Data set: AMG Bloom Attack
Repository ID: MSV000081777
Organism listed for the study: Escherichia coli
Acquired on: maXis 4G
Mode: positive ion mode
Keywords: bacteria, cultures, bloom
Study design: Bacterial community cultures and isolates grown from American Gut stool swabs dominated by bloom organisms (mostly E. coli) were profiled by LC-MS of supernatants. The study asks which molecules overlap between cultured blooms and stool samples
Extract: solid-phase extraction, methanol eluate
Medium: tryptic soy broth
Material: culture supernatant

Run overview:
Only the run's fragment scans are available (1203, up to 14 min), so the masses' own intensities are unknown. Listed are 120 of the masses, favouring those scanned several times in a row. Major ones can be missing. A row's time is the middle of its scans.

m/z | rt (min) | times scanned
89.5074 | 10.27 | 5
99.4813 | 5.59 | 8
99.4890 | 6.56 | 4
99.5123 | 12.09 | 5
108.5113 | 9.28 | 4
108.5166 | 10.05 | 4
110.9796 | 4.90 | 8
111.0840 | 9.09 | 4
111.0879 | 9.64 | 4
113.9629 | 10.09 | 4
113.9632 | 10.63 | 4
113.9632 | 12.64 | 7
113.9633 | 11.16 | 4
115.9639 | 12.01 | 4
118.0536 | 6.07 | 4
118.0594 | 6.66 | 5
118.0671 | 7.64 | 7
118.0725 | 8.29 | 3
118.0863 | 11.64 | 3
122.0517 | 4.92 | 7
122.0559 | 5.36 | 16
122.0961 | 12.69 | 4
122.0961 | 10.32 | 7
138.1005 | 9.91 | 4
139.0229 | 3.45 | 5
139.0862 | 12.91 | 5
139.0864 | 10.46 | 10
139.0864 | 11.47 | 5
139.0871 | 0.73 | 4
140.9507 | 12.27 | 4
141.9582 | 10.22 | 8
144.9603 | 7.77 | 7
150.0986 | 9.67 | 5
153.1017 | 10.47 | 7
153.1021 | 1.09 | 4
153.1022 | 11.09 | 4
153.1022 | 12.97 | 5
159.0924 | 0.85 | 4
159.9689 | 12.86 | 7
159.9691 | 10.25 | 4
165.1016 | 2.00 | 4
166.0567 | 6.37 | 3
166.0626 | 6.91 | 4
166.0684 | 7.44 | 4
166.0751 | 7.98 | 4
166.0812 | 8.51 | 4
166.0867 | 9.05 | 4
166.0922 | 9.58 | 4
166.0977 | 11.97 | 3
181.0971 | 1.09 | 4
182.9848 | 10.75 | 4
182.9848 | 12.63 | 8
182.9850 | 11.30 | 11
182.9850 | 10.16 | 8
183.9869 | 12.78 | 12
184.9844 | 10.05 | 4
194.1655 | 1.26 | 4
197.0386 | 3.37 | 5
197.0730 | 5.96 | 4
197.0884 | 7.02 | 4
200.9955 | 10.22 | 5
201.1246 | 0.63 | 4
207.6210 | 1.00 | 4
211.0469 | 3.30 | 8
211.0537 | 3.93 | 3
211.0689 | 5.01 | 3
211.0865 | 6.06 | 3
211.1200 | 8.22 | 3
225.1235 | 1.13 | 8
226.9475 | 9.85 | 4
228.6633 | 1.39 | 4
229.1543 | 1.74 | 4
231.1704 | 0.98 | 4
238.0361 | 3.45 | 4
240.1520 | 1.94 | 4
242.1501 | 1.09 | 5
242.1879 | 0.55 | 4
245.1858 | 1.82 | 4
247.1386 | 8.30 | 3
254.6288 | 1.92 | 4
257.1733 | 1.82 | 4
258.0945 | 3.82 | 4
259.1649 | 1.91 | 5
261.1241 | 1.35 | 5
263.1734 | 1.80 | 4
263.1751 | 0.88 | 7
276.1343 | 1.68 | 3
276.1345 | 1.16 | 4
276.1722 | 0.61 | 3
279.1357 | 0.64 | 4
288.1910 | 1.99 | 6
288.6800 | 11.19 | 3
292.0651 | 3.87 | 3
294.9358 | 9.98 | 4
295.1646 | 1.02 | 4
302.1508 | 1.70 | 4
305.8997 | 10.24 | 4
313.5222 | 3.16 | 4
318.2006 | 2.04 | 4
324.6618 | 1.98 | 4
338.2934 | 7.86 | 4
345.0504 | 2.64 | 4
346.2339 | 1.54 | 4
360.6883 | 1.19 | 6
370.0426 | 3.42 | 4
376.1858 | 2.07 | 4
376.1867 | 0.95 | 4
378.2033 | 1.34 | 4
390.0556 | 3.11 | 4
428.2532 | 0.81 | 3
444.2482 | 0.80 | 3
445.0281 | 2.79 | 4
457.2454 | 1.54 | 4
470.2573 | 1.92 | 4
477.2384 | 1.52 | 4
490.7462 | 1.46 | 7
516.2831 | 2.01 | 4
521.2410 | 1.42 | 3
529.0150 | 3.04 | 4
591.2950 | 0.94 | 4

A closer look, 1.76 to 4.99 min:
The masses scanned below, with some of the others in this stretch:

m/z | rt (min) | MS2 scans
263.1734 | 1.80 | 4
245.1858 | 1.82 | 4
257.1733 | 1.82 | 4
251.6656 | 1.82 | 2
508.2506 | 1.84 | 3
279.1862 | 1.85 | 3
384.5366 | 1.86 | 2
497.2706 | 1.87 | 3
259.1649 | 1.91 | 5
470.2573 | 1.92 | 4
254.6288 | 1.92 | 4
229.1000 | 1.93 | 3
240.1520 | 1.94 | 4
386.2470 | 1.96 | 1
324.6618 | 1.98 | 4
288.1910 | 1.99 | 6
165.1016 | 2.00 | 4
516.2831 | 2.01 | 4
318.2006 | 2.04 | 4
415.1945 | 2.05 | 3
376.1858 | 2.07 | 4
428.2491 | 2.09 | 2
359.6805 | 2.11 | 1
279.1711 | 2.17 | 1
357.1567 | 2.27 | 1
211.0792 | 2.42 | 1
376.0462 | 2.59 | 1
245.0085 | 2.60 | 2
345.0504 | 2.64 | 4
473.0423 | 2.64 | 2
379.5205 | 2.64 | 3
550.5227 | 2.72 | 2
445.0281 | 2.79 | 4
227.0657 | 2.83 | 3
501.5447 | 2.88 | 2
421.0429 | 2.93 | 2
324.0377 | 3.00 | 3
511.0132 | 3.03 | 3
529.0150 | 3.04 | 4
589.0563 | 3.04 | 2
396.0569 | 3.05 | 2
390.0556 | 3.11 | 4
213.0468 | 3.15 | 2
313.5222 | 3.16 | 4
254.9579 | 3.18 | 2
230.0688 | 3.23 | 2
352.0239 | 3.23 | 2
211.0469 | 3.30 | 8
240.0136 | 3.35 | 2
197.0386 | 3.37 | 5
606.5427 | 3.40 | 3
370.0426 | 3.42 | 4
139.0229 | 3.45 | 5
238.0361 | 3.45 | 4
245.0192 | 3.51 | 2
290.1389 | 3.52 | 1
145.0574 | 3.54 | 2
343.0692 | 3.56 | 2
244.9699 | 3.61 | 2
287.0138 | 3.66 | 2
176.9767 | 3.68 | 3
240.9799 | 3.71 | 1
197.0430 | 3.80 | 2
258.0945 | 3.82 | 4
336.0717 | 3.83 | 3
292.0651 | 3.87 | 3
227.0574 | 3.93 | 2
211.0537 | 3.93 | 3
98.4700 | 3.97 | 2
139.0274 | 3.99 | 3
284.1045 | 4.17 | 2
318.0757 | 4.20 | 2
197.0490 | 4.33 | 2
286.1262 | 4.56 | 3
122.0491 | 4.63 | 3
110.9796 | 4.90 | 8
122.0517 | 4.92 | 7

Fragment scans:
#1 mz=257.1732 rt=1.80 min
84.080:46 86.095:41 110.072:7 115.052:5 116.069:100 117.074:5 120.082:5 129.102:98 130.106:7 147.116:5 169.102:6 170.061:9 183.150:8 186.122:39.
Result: Small ions: 86.095 C5H12N+, 84.080 C5H10N+. Commonly read as 86.095 (leucine or isoleucine immonium), 84.080 (lysine or pipecolate immonium), though other structures fit. Formula: undetermined. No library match.

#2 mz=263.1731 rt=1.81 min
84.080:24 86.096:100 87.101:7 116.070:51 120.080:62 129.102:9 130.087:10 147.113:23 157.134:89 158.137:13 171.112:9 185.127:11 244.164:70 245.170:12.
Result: Mass differences fit C6H6 to 185.127. Small ions: 116.070 C5H10NO2+, 86.096 C5H12N+, 84.080 C5H10N+. Commonly read as 86.096 (leucine or isoleucine immonium), 84.080 (lysine or pipecolate immonium), though other structures fit. Formula: undetermined. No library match.

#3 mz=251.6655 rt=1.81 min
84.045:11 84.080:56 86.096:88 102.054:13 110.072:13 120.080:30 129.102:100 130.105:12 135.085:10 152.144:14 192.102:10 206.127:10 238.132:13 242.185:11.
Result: Formula: undetermined. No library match.

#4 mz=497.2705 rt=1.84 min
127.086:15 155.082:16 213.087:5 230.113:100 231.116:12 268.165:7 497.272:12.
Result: Tentatively CCC(C)C(NC(=O)C1CCCN1C(=O)CN)C(=O)N1CCCC1C(=O)NC(CC(N)=O)C(=O)O or a related isomer (C22H36N6O7, [M+H]+). Likely class: Polypeptides.
Assigned peaks:
m/z 127.086 C6H11N2O+
m/z 155.082 C7H11N2O2+
m/z 230.113 C9H16N3O4+
m/z 268.165 C13H22N3O3+
m/z 497.272 C22H37N6O7+ (precursor)

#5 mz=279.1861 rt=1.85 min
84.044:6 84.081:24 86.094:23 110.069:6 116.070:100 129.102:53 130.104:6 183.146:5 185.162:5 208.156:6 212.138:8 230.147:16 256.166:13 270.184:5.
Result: Small ions: 116.070 C5H10NO2+, 84.081 C5H10N+. Commonly read as 84.081 (lysine or pipecolate immonium), though other structures fit. Formula: undetermined. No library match.

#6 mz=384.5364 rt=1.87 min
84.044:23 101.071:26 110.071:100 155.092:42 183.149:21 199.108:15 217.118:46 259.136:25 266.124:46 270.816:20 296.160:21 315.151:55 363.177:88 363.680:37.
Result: Small ions: 101.071 C4H9N2O+. Formula: undetermined. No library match.

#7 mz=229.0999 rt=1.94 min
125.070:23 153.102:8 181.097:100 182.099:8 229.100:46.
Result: Tentatively cyclo(methionylpropyl), CSCCC1NC(=O)C2CCCN2C1=O or a related isomer (C10H16N2O2S, [M+H]+).
Assigned peaks:
m/z 125.070 C6H9N2O+
m/z 153.102 C8H13N2O+ loss of C2H4OS
m/z 181.097 C9H13N2O2+ loss of CH4S
m/z 229.100 C10H17N2O2S+ (precursor)

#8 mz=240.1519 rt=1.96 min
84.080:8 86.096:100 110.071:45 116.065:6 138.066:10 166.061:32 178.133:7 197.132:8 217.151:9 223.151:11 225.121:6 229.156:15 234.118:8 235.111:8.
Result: Small ions: 86.096 C5H12N+, 84.080 C5H10N+. Commonly read as 86.096 (leucine or isoleucine immonium), though other structures fit. Formula: undetermined. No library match.

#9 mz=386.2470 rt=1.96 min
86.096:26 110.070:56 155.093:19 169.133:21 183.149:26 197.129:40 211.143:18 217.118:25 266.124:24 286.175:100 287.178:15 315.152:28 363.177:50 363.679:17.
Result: Small ions: 86.096 C5H12N+. Commonly read as 86.096 (leucine or isoleucine immonium), though other structures fit. Formula: undetermined. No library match.

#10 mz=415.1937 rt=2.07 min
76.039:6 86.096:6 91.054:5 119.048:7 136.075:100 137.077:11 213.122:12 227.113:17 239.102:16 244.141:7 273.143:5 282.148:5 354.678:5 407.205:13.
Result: Ion C19H28N4NaO5+, likely [M+Na]+ of C19H28N4O5; structure open. Another ion of the same compound would help confirm this.
Assigned peaks:
m/z 76.039 C2H6NO2+
m/z 86.096 C5H12N+
m/z 91.054 C7H7+
m/z 136.075 C8H10NO+
m/z 244.141 C12H19N3NaO+

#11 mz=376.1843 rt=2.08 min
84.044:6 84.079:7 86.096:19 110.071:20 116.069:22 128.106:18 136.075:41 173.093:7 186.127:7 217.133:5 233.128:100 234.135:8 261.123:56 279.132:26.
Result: Tentatively Pro-Tyr-Pro, O=C(NC(Cc1ccc(O)cc1)C(=O)N1CCCC1C(=O)O)C1CCCN1 or a related isomer (C19H25N3O5, [M+H]+).
Assigned peaks:
m/z 84.044 C4H6NO+
m/z 84.079 C5H10N+
m/z 86.096 C5H12N+
m/z 110.071 C5H8N3+
m/z 116.069 C5H10NO2+
m/z 128.106 C7H14NO+
m/z 136.075 C8H10NO+
m/z 173.093 C7H13N2O3+
m/z 186.127 C13H16N+
m/z 217.133 C13H17N2O+
m/z 233.128 C13H17N2O2+
m/z 261.123 C14H17N2O3+
m/z 279.132 C14H19N2O4+ loss of C5H7NO

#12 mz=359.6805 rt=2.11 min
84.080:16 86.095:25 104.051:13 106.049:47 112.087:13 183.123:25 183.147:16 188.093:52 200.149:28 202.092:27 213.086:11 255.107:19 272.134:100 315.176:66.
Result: Small ions: 106.049 C3H8NO3+, 86.095 C5H12N+, 84.080 C5H10N+. Commonly read as 86.095 (leucine or isoleucine immonium), 84.080 (lysine or pipecolate immonium), though other structures fit. Formula: undetermined. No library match.

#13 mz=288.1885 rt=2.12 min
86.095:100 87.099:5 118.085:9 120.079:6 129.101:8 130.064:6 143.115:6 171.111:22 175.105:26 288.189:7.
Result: Tentatively Ile-Gly-Val, CCC(C)C(N)C(=O)NCC(=O)NC(C(=O)O)C(C)C or a related isomer (C13H25N3O4, [M+H]+).
Assigned peaks:
m/z 86.095 C5H12N+
m/z 118.085 C5H12NO2+
m/z 120.079 C8H10N+
m/z 129.101 C6H13N2O+
m/z 130.064 C9H8N+
m/z 171.111 C8H15N2O2+
m/z 288.189 C13H26N3O4+ (precursor)

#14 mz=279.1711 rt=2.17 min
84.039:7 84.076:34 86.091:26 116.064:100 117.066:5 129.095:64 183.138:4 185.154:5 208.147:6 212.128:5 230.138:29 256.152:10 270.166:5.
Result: Ion formula probably C15H23N2O3+. This scan alone may not settle the call. Some main peaks are unassigned, so the spectrum may be mixed.

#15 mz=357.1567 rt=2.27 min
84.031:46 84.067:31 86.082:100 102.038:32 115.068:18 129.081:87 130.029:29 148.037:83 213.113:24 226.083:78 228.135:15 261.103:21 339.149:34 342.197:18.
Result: Ranked ion formulas (unconfirmed): C16H26N2O5P+, score 0.51. The first would be C16H25N2O5P as [M+H]+. Under C16H26N2O5P+: assigned ions: 339.149 C16H24N2O4P+, 226.083 C7H17NO5P+. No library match.

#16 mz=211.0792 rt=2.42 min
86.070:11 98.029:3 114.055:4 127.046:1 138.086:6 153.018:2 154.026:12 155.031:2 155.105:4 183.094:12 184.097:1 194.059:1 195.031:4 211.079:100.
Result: Small ions: 114.055 C5H8NO2+, 86.070 C3H8N3+. Formula: undetermined. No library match.

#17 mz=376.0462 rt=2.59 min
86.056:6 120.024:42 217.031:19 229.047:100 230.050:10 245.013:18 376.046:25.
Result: Formula: undetermined. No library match.

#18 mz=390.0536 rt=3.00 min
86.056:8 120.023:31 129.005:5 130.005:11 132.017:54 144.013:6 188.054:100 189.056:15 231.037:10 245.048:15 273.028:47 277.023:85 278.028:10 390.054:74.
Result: Ranked ion formulas (unconfirmed): C18H11F3N3O2S+, score 0.72. The first would be C18H10F3N3O2S as [M+H]+. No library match.

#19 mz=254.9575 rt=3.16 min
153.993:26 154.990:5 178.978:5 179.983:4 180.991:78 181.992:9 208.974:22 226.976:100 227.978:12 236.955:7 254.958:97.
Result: Reads as inorganic or metal-containing ion.

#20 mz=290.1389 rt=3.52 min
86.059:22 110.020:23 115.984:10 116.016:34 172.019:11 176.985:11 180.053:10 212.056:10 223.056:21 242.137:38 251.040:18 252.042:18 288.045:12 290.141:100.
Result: Mass differences fit CH4S to 242.137. Small ions: 86.059 C4H8NO+. Formula: undetermined. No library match.

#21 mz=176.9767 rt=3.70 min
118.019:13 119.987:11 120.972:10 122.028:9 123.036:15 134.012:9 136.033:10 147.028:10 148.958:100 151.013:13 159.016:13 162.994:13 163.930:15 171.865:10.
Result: Reads as inorganic or metal-containing ion. This scan alone may not settle the call.

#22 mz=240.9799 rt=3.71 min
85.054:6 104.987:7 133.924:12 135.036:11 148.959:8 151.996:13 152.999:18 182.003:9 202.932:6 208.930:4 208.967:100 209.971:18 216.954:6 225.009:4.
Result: Reads as inorganic or metal-containing ion.

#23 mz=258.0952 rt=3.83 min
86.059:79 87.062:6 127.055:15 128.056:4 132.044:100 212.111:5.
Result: Small ions: 127.055 C10H7+, 86.059 C4H8NO+. Formula: undetermined. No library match.

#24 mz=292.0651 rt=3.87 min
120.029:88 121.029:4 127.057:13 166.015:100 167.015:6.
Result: Ranked ion formulas (unconfirmed): C14H14NO4S+, score 0.26. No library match.

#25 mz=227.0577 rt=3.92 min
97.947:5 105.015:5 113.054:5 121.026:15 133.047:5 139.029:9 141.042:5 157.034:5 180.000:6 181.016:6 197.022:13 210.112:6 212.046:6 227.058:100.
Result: Mass differences fit C2H6O to 181.016. Formula: undetermined. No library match.

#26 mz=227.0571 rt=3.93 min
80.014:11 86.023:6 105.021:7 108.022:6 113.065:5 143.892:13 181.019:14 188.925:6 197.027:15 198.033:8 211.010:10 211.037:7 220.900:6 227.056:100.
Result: Small ions: 86.023 C3H4NO2+, 80.014 C4H2NO+. Formula: undetermined. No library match.

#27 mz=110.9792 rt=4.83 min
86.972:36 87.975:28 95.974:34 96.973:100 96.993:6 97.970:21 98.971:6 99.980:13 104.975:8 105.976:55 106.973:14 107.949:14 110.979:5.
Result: Reads as inorganic or metal-containing ion.

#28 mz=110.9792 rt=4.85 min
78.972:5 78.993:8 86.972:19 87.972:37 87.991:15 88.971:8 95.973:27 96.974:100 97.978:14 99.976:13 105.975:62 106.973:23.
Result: Reads as inorganic or metal-containing ion.

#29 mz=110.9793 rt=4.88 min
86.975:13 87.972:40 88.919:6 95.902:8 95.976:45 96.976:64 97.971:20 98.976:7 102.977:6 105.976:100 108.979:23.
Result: Reads as inorganic or metal-containing ion.

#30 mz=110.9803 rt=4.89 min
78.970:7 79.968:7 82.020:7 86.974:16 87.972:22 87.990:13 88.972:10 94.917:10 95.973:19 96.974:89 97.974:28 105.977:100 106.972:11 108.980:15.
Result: Reads as inorganic or metal-containing ion.

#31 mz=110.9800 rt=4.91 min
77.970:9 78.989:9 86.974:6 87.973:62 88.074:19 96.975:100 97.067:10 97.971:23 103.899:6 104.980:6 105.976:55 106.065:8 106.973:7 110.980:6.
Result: Reads as inorganic or metal-containing ion.

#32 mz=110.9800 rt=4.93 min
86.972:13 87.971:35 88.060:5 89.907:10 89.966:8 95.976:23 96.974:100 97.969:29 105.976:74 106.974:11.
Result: Reads as inorganic or metal-containing ion.

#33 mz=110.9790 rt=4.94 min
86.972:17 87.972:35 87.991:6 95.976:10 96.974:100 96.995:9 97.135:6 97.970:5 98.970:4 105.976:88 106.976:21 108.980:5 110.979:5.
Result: Reads as inorganic or metal-containing ion.

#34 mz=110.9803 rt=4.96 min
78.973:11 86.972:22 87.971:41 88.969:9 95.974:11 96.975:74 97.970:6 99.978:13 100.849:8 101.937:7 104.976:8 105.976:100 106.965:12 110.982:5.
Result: Reads as inorganic or metal-containing ion.

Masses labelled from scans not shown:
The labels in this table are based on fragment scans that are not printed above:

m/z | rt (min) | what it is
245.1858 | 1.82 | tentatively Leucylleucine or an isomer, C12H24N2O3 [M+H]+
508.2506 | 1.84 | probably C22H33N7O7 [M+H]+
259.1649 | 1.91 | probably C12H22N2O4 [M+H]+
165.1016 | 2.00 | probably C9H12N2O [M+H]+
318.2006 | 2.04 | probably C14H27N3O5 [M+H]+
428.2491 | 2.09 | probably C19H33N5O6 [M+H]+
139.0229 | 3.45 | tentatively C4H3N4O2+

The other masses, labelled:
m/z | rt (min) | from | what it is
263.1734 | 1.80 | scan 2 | not assigned
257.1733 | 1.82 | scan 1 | not assigned
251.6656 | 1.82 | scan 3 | not assigned
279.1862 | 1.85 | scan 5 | not assigned
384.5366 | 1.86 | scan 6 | not assigned
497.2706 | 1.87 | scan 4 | tentatively CCC(C)C(NC(=O)C1CCCN1C(=O)CN)C(=O)N1CCCC1C(=O)NC(CC(N)=O)C(=O)O or an isomer, C22H36N6O7 [M+H]+
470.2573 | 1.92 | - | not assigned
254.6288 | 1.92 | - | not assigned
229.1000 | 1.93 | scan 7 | tentatively cyclo(methionylpropyl) or an isomer, C10H16N2O2S [M+H]+
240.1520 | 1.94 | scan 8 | not assigned
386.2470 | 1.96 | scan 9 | not assigned
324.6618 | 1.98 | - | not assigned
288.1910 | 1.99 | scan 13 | tentatively Ile-Gly-Val or an isomer, C13H25N3O4 [M+H]+
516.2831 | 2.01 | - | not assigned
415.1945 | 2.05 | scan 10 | probably C19H28N4O5 [M+Na]+
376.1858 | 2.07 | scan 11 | tentatively Pro-Tyr-Pro or an isomer, C19H25N3O5 [M+H]+
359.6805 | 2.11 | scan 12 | not assigned
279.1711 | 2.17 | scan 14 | tentatively C15H23N2O3+ (the spectrum may be mixed)
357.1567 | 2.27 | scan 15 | not assigned
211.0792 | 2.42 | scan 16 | not assigned
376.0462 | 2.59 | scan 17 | not assigned
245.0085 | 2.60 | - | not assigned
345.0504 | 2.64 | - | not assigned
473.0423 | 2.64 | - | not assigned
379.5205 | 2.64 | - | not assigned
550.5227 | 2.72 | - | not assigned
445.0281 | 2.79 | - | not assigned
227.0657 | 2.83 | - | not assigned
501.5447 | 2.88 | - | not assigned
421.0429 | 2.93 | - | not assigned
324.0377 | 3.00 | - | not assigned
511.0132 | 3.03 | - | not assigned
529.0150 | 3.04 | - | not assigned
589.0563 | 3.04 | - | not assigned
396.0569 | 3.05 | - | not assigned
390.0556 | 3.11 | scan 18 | not assigned
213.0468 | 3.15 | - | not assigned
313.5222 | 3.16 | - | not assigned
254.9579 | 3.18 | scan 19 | probably an inorganic or metal-containing ion
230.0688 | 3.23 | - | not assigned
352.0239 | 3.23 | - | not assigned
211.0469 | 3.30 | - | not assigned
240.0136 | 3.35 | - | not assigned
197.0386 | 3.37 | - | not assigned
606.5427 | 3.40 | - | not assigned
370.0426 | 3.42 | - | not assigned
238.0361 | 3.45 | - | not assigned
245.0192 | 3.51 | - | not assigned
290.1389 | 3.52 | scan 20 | not assigned
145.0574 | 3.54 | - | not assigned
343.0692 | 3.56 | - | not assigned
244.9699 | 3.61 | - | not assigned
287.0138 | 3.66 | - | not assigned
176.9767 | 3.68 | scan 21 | probably an inorganic or metal-containing ion
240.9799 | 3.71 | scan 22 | probably an inorganic or metal-containing ion
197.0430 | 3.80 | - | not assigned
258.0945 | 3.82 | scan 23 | not assigned
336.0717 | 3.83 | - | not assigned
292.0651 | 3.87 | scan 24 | not assigned
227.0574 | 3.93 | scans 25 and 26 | not assigned
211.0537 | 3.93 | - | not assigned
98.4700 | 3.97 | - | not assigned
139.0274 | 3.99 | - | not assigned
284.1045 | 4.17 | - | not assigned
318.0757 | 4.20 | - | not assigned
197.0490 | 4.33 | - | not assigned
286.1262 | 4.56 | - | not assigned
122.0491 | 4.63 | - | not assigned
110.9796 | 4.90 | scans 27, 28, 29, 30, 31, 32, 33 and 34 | probably an inorganic or metal-containing ion
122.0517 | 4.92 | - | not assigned